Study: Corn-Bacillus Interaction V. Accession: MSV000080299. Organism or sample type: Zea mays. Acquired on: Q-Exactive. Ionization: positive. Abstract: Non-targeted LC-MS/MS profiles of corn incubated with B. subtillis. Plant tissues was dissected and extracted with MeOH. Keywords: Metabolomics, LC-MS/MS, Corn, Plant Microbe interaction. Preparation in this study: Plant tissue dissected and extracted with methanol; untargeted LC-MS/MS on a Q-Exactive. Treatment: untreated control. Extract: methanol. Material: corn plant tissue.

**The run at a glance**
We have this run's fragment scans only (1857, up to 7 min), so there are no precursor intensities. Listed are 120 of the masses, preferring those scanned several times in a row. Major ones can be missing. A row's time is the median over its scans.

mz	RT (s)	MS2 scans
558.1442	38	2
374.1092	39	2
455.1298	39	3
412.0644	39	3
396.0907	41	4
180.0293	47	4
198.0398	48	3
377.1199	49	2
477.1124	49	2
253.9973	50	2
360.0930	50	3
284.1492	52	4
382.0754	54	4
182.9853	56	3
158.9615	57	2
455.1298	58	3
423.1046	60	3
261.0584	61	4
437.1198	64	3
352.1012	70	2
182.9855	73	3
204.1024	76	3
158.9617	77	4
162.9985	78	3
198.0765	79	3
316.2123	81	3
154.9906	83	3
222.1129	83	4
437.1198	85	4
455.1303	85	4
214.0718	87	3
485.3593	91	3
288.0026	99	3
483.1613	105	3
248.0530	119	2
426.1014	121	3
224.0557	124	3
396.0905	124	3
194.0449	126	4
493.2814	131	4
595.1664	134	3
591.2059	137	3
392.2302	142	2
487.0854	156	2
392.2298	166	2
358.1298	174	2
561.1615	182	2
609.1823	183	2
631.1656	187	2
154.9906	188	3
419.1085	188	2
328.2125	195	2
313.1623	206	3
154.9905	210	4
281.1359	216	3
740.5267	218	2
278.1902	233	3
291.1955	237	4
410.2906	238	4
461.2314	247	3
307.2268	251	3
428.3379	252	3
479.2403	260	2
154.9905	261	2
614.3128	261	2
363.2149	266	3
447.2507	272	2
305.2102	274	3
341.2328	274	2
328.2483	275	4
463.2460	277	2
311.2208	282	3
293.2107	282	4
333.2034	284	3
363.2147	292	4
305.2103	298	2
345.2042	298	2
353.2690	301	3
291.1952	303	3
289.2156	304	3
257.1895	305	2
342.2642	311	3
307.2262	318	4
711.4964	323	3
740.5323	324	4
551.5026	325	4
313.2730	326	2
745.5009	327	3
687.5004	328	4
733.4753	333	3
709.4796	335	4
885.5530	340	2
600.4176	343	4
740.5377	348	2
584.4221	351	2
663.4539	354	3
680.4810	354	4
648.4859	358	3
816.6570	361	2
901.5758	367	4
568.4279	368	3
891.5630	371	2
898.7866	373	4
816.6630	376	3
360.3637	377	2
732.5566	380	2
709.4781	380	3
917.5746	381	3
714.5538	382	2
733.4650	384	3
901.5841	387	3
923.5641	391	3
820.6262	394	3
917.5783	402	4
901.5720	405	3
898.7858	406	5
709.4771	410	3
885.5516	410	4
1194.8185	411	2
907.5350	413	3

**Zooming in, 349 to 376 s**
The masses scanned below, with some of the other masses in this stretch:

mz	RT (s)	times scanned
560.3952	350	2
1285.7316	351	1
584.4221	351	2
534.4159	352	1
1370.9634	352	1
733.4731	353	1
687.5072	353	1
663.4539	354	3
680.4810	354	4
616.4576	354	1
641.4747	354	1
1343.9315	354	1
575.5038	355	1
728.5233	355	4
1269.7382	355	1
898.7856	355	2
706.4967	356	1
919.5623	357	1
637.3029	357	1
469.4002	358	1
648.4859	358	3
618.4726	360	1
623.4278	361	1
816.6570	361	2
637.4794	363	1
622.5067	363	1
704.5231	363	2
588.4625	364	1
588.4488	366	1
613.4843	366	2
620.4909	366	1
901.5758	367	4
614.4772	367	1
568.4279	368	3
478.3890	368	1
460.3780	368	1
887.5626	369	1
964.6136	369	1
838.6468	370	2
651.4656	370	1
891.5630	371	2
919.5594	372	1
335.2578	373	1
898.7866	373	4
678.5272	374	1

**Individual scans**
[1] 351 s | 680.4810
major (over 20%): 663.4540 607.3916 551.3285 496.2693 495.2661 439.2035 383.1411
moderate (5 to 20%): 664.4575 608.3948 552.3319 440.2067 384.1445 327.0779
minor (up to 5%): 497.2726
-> Likely Tris(2,4-di-tert-butylphenyl)phosphate, CC(C)(C)c1ccc(OP(=O)(Oc2ccc(C(C)(C)C)cc2C(C)(C)C)Oc2ccc(C(C)(C)C)cc2C(C)(C)C)c(C(C)(C)C)c1 (C42H63O4P, [M+NH4]+). (p = 0.79). Likely class: Organic phosphoric acids and derivatives.
Ranked candidates for C42H63O4P [M+NH4]+:
  Tris(2,4-di-tert-butylphenyl)phosphate, CC(C)(C)c1ccc(OP(=O)(Oc2ccc(C(C)(C)C)cc2C(C)(C)C)Oc2ccc(C(C)(C)C)cc2C(C)(C)C)c(C(C)(C)C)c1: 0.79
  none of these: 0.21
Annotated peaks:
  663.4540: C42H64O4P+
  607.3916: C38H56O4P+
  551.3285: C34H48O4P+
  495.2661: C30H40O4P+
  439.2035: C26H32O4P+
  383.1411: C22H24O4P+
  327.0779: C18H16O4P+

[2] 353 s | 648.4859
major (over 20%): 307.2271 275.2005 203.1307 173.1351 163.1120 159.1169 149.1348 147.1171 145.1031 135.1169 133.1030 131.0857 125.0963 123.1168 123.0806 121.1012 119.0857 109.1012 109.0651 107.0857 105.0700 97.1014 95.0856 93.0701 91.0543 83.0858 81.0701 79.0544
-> Ranked ion formulas (unconfirmed): C38H66NO7+ 0.32. Low-mass fragments fit 159.1169 C12H15+, 147.1171 C11H15+, 135.1169 C10H15+, 131.0857 C10H11+, 123.1168 C9H15+, 121.1012 C9H13+, 119.0857 C9H11+, 109.1012 C8H13+, 109.0651 C7H9O+, 107.0857 C8H11+, 105.0700 C8H9+, 97.1014 C7H13+, 95.0856 C7H11+, 93.0701 C7H9+, 91.0543 C7H7+, 83.0858 C6H11+, 81.0701 C6H9+, 79.0544 C6H7+.

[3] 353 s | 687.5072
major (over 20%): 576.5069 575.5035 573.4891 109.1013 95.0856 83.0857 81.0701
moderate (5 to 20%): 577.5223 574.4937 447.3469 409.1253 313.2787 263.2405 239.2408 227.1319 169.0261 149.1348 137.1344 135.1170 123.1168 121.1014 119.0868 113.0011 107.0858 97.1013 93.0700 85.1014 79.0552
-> Ranked ion formulas (unconfirmed): C37H72N2O7P+ 0.12. Low-mass fragments fit 135.1170 C10H15+, 123.1168 C9H15+, 121.1014 C9H13+, 109.1013 C8H13+, 107.0858 C8H11+, 97.1013 C7H13+, 95.0856 C7H11+, 93.0700 C7H9+, 85.1014 C6H13+, 83.0857 C6H11+, 81.0701 C6H9+, 79.0552 C6H7+.

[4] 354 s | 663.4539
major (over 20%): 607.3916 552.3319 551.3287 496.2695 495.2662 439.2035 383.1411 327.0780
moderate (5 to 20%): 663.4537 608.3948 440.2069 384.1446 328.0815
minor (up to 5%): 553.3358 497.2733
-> Appears at about the same time as scan 1, and the two masses fit one molecule, C42H63O4P, as [M+NH4]+ there and [M+H]+ here. Neutral formula C42H63O4P ([M+H]+); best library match Tris(2,4-di-tert-butylphenyl)phosphate, SMILES CC(C)(C)c1ccc(OP(=O)(Oc2ccc(C(C)(C)C)cc2C(C)(C)C)Oc2ccc(C(C)(C)C)cc2C(C)(C)C)c(C(C)(C)C)c1. Class: Organic acids and derivatives / Organic phosphoric acids and derivatives.
Annotated peaks:
  663.4537: precursor
  607.3916: C38H56O4P+
  551.3287: C34H48O4P+
  495.2662: C30H40O4P+
  439.2035: C26H32O4P+
  383.1411: C22H24O4P+
  327.0780: C18H16O4P+

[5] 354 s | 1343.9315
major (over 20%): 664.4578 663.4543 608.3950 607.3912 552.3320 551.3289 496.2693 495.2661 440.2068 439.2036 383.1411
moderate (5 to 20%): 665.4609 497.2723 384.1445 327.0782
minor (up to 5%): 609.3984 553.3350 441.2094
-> A weak lead: PA 33:1, C36H69O8P, [2M+Na]+. This ion alone may not settle the call. (p = 0.63)

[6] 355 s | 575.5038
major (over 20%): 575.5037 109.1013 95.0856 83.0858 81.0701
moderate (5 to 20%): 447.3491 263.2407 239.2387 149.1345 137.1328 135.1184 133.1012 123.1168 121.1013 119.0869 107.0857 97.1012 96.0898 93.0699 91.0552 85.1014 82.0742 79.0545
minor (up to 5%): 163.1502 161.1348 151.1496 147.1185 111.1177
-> Best ion formula, uncertain: C37H67O4+.
Annotated peaks:
  575.5037: precursor
  447.3491: C28H47O4+
  137.1328: C10H17+
  133.1012: C10H13+
  123.1168: C9H15+
  121.1013: C9H13+
  109.1013: C8H13+
  107.0857: C8H11+
  97.1012: C7H13+
  95.0856: C7H11+
  93.0699: C7H9+
  91.0552: C7H7+
  85.1014: C6H13+
  83.0858: C6H11+
  81.0701: C6H9+
  79.0545: C6H7+

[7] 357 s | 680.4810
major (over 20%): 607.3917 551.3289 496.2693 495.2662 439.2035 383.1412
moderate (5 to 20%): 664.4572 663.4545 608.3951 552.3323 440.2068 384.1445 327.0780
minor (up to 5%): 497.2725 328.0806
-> Likely Tris(2,4-di-tert-butylphenyl)phosphate, CC(C)(C)c1ccc(OP(=O)(Oc2ccc(C(C)(C)C)cc2C(C)(C)C)Oc2ccc(C(C)(C)C)cc2C(C)(C)C)c(C(C)(C)C)c1 (C42H63O4P, [M+NH4]+). (p = 0.86). Likely class: Organic phosphoric acids and derivatives.
Ranked candidates for C42H63O4P [M+NH4]+:
  Tris(2,4-di-tert-butylphenyl)phosphate, CC(C)(C)c1ccc(OP(=O)(Oc2ccc(C(C)(C)C)cc2C(C)(C)C)Oc2ccc(C(C)(C)C)cc2C(C)(C)C)c(C(C)(C)C)c1: 0.86
  none of these: 0.14
Annotated peaks:
  663.4545: C42H64O4P+
  607.3917: C38H56O4P+
  551.3289: C34H48O4P+
  495.2662: C30H40O4P+
  439.2035: C26H32O4P+
  383.1412: C22H24O4P+
  327.0780: C18H16O4P+

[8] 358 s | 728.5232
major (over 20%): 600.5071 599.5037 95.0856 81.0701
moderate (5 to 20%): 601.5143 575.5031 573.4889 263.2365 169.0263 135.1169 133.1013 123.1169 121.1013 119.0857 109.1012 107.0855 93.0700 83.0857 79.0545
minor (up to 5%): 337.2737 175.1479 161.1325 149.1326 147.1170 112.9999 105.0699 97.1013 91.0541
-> [M+NH4]+ of C40H71O8P; probably CCCCCC=CCC=CCCCCCCCC(=O)OCC(COP(=O)(O)OC)OC(=O)CCCCCCCC=CCC=CCCCCC or a near isomer. (p = 0.72).
Annotated peaks:
  599.5037: C39H67O4+
  575.5031: C37H67O4+
  573.4889: C37H65O4+
  337.2737: C21H37O3+
  263.2365: C18H31O+
  175.1479: C13H19+
  169.0263: C4H10O5P+
  161.1325: C12H17+
  149.1326: C11H17+
  147.1170: C11H15+
  135.1169: C10H15+
  133.1013: C10H13+
  123.1169: C9H15+
  121.1013: C9H13+
  119.0857: C9H11+
  112.9999: CH6O4P+
  109.1012: C8H13+
  107.0855: C8H11+
  105.0699: C8H9+
  97.1013: C7H13+
  95.0856: C7H11+
  93.0700: C7H9+
  91.0541: C7H7+
  83.0857: C6H11+
  81.0701: C6H9+
  79.0545: C6H7+

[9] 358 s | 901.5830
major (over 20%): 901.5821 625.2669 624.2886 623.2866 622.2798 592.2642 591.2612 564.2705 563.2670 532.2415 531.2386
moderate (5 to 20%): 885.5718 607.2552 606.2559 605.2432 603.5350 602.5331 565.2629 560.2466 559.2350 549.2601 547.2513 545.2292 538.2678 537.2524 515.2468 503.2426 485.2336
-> Ion C56H77N4O6+, likely [M+H]+ of C56H76N4O6; structure open. (p = 0.72).
Ranked candidates for C56H76N4O6 [M+H]+:
  C=CC1=C(C)C2=NC1=CC1=NC(=CC3=C(C)C4=C(O)C(OC)(C(=O)OC)C(=C5NC(=C2)C(C)C5CCC(=O)OCC=C(C)CCCC(C)CCCC(C)CCCC(C)C)C4=N3)C(CC)=C1C: 0.19
  none of these: 0.81
Annotated peaks:
  901.5821: precursor
  623.2866: C36H39N4O6+
  622.2798: C36H38N4O6+•
  607.2552: C35H35N4O6+
  605.2432: C35H33N4O6+
  591.2612: C35H35N4O5+
  563.2670: C34H35N4O4+
  560.2466: C36H34NO5+
  559.2350: C34H31N4O4+
  547.2513: C36H35O5+
  545.2292: C36H33O5+
  538.2678: C33H36N3O4+
  537.2524: C32H33N4O4+
  531.2386: C33H31N4O3+
  515.2468: C33H31N4O2+

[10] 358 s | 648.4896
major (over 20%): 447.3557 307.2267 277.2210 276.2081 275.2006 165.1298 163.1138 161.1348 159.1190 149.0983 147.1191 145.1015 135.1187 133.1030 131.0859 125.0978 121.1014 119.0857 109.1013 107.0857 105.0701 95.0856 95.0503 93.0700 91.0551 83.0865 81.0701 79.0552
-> Low-mass fragments fit 145.1015 C11H13+, 131.0859 C10H11+, 121.1014 C9H13+, 119.0857 C9H11+, 109.1013 C8H13+, 107.0857 C8H11+, 105.0701 C8H9+, 95.0856 C7H11+, 93.0700 C7H9+, 91.0551 C7H7+, 83.0865 C6H11+, 81.0701 C6H9+, 79.0552 C6H7+.

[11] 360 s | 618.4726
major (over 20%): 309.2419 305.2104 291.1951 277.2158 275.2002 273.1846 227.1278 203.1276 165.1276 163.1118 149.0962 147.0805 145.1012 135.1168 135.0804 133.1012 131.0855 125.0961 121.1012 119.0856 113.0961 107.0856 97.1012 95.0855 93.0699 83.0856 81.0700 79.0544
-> Ranked ion formulas (unconfirmed): C37H64NO6+ 0.61. If right, neutral C37H60O6, [M+NH4]+. Under C37H64NO6+: peaks explained: 309.2419 C19H33O3+, 305.2104 C19H29O3+, 291.1951 C18H27O3+, 277.2158 C18H29O2+, 275.2002 C18H27O2+, 273.1846 C18H25O2+, 227.1278 C12H19O4+, 203.1276 C10H19O4+, 165.1276 C11H17O+, 163.1118 C11H15O+, 149.0962 C10H13O+, 147.0805 C10H11O+, 145.1012 C11H13+, 135.1168 C10H15+, 135.0804 C9H11O+, 133.1012 C10H13+, 131.0855 C10H11+, 125.0961 C8H13O+, 121.1012 C9H13+, 119.0856 C9H11+, 113.0961 C7H13O+, 107.0856 C8H11+, 97.1012 C7H13+, 95.0855 C7H11+, 93.0699 C7H9+, 83.0856 C6H11+, 81.0700 C6H9+, 79.0544 C6H7+.

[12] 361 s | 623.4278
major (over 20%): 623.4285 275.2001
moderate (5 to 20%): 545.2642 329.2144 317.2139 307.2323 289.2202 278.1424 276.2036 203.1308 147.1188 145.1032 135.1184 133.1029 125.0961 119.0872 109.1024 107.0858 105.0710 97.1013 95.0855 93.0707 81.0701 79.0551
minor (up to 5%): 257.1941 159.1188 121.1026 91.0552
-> Low-mass fragments fit 107.0858 C8H11+, 97.1013 C7H13+, 95.0855 C7H11+, 93.0707 C7H9+, 91.0552 C7H7+, 81.0701 C6H9+, 79.0551 C6H7+.

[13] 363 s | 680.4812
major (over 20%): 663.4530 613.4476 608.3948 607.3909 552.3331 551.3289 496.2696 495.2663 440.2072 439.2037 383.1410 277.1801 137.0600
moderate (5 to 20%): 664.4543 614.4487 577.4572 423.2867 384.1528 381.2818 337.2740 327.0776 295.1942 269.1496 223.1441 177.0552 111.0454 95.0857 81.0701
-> [M+NH4]+ of C42H63O4P; best candidate, uncertain: Tris(2,4-di-tert-butylphenyl)phosphate, CC(C)(C)c1ccc(OP(=O)(Oc2ccc(C(C)(C)C)cc2C(C)(C)C)Oc2ccc(C(C)(C)C)cc2C(C)(C)C)c(C(C)(C)C)c1. (p = 0.58).
Ranked candidates for C42H63O4P [M+NH4]+:
  Tris(2,4-di-tert-butylphenyl)phosphate, CC(C)(C)c1ccc(OP(=O)(Oc2ccc(C(C)(C)C)cc2C(C)(C)C)Oc2ccc(C(C)(C)C)cc2C(C)(C)C)c(C(C)(C)C)c1: 0.58
  none of these: 0.42
Annotated peaks:
  663.4530: C42H64O4P+
  607.3909: C38H56O4P+
  551.3289: C34H48O4P+
  495.2663: C30H40O4P+
  439.2037: C26H32O4P+
  383.1410: C22H24O4P+
  327.0776: C18H16O4P+
  95.0857: C7H11+
  81.0701: C6H9+

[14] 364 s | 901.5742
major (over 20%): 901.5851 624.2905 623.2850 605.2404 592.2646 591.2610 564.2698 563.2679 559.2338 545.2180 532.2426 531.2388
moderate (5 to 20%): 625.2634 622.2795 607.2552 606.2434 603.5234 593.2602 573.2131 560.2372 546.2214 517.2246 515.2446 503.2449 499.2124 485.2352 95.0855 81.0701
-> Low-mass fragments fit 95.0855 C7H11+, 81.0701 C6H9+.

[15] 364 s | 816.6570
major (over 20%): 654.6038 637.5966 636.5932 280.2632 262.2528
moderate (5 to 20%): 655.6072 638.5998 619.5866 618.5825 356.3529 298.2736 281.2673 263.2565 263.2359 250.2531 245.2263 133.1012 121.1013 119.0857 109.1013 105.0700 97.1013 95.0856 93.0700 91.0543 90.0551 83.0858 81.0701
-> Ion C46H90NO10+, likely [M+H]+ of C46H89NO10; structure open. (p = 0.85).
Annotated peaks:
  654.6038: C40H80NO5+
  636.5932: C40H78NO4+
  618.5825: C40H76NO3+
  356.3529: C22H46NO2+
  298.2736: C18H36NO2+
  280.2632: C18H34NO+
  263.2359: C18H31O+
  262.2528: C18H32N+
  250.2531: C17H32N+
  245.2263: C18H29+
  133.1012: C10H13+
  121.1013: C9H13+
  119.0857: C9H11+
  109.1013: C8H13+
  105.0700: C8H9+
  97.1013: C7H13+
  95.0856: C7H11+
  93.0700: C7H9+
  91.0543: C7H7+
  90.0551: C3H8NO2+
  83.0858: C6H11+
  81.0701: C6H9+

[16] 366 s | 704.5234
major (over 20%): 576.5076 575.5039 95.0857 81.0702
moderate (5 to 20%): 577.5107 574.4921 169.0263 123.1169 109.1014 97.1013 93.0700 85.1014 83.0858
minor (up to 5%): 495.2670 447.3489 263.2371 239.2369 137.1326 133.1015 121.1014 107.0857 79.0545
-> [M+NH4]+ of C38H71O8P; a weak lead is CCCCC=CCC=CCCCCCCCC(=O)OC(COC(=O)CCCCCCCCCCCCCCCC)COP(=O)(O)OC or something close to it. (p = 0.52). Likely class: Glycerophospholipids.
Annotated peaks:
  575.5039: C37H67O4+
  169.0263: C4H10O5P+
  123.1169: C9H15+
  121.1014: C9H13+
  109.1014: C8H13+
  107.0857: C8H11+
  97.1013: C7H13+
  95.0857: C7H11+
  93.0700: C7H9+
  85.1014: C6H13+
  83.0858: C6H11+
  81.0702: C6H9+
  79.0545: C6H7+

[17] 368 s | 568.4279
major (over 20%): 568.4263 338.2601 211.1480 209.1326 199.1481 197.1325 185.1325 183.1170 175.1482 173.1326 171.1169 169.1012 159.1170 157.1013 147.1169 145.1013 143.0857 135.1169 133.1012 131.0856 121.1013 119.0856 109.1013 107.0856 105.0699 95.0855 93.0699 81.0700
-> Ranked ion formulas (unconfirmed): C36H59NO2P+ 0.09. Low-mass fragments fit 173.1326 C13H17+, 171.1169 C13H15+, 169.1012 C13H13+, 159.1170 C12H15+, 157.1013 C12H13+, 147.1169 C11H15+, 145.1013 C11H13+, 143.0857 C11H11+, 135.1169 C10H15+, 133.1012 C10H13+, 131.0856 C10H11+, 121.1013 C9H13+, 119.0856 C9H11+, 109.1013 C8H13+, 107.0856 C8H11+, 105.0699 C8H9+, 95.0855 C7H11+, 93.0699 C7H9+, 81.0700 C6H9+.

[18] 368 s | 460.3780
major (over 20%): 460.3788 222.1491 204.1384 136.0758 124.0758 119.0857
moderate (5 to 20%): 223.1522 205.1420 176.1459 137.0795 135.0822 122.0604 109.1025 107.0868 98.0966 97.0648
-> Best ion formula, uncertain: C29H50NO3+. (p = 0.78).
Annotated peaks:
  460.3788: precursor
  222.1491: C13H20NO2+
  204.1384: C13H18NO+
  136.0758: C8H10NO+
  124.0758: C7H10NO+
  122.0604: C7H8NO+
  119.0857: C9H11+
  98.0966: C6H12N+
  97.0648: C6H9O+

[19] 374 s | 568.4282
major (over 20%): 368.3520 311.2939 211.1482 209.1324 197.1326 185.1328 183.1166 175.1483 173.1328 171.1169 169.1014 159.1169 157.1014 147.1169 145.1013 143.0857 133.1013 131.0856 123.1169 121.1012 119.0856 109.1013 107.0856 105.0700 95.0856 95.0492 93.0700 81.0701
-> Low-mass fragments fit 173.1328 C13H17+, 171.1169 C13H15+, 169.1014 C13H13+, 159.1169 C12H15+, 157.1014 C12H13+, 147.1169 C11H15+, 145.1013 C11H13+, 143.0857 C11H11+, 133.1013 C10H13+, 131.0856 C10H11+, 123.1169 C9H15+, 121.1012 C9H13+, 119.0856 C9H11+, 109.1013 C8H13+, 107.0856 C8H11+, 105.0700 C8H9+, 95.0856 C7H11+, 93.0700 C7H9+, 81.0701 C6H9+.

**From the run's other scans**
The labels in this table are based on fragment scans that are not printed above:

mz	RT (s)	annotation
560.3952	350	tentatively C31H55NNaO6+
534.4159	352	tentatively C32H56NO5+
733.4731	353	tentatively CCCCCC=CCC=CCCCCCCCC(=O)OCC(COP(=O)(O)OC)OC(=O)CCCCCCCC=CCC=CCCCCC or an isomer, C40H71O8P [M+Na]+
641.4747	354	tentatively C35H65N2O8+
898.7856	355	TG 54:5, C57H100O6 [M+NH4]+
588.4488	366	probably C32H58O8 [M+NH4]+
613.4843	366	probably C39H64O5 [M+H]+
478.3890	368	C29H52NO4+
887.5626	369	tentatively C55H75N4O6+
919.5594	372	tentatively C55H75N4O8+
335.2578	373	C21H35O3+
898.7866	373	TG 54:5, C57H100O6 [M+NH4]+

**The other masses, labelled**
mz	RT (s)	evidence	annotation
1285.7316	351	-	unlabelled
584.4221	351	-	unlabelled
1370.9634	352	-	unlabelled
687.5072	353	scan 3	unlabelled
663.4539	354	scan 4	putatively Tris(2,4-di-tert-butylphenyl)phosphate, C42H63O4P [M+H]+, usually a lab contaminant
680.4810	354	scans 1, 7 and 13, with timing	probably [M+NH4]+ of the molecule that gives 663.4539 (putatively Tris(2,4-di-tert-butylphenyl)phosphate), usually a lab contaminant
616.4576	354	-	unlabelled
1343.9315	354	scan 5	tentatively PA 33:1, C36H69O8P [2M+Na]+
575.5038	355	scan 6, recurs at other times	tentatively C37H67O4+ (perhaps background, or a peak's tail)
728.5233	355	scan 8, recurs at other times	likely CCCCCC=CCC=CCCCCCCCC(=O)OCC(COP(=O)(O)OC)OC(=O)CCCCCCCC=CCC=CCCCCC or an isomer, C40H71O8P [M+NH4]+ (perhaps background, or a peak's tail)
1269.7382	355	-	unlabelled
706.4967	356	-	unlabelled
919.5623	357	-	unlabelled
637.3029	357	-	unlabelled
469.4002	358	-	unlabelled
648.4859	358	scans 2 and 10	unlabelled
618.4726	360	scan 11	unlabelled
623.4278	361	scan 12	unlabelled
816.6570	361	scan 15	probably C46H89NO10 [M+H]+
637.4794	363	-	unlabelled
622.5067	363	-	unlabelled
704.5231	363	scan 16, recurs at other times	tentatively CCCCC=CCC=CCCCCCCCC(=O)OC(COC(=O)CCCCCCCCCCCCCCCC)COP(=O)(O)OC or an isomer, C38H71O8P [M+NH4]+ (perhaps background, or a peak's tail)
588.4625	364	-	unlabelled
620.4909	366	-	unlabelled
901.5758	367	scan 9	probably C56H76N4O6 [M+H]+
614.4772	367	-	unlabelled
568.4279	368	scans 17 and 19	unlabelled
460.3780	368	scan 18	tentatively C29H50NO3+
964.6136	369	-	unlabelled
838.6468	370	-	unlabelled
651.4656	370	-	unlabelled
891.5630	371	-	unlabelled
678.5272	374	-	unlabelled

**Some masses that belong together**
- At 354 s, 2 masses probably come from one molecule, putatively Tris(2,4-di-tert-butylphenyl)phosphate (C42H63O4P), usually a lab contaminant: 663.4539 [M+H]+ and 680.4810 [M+NH4]+.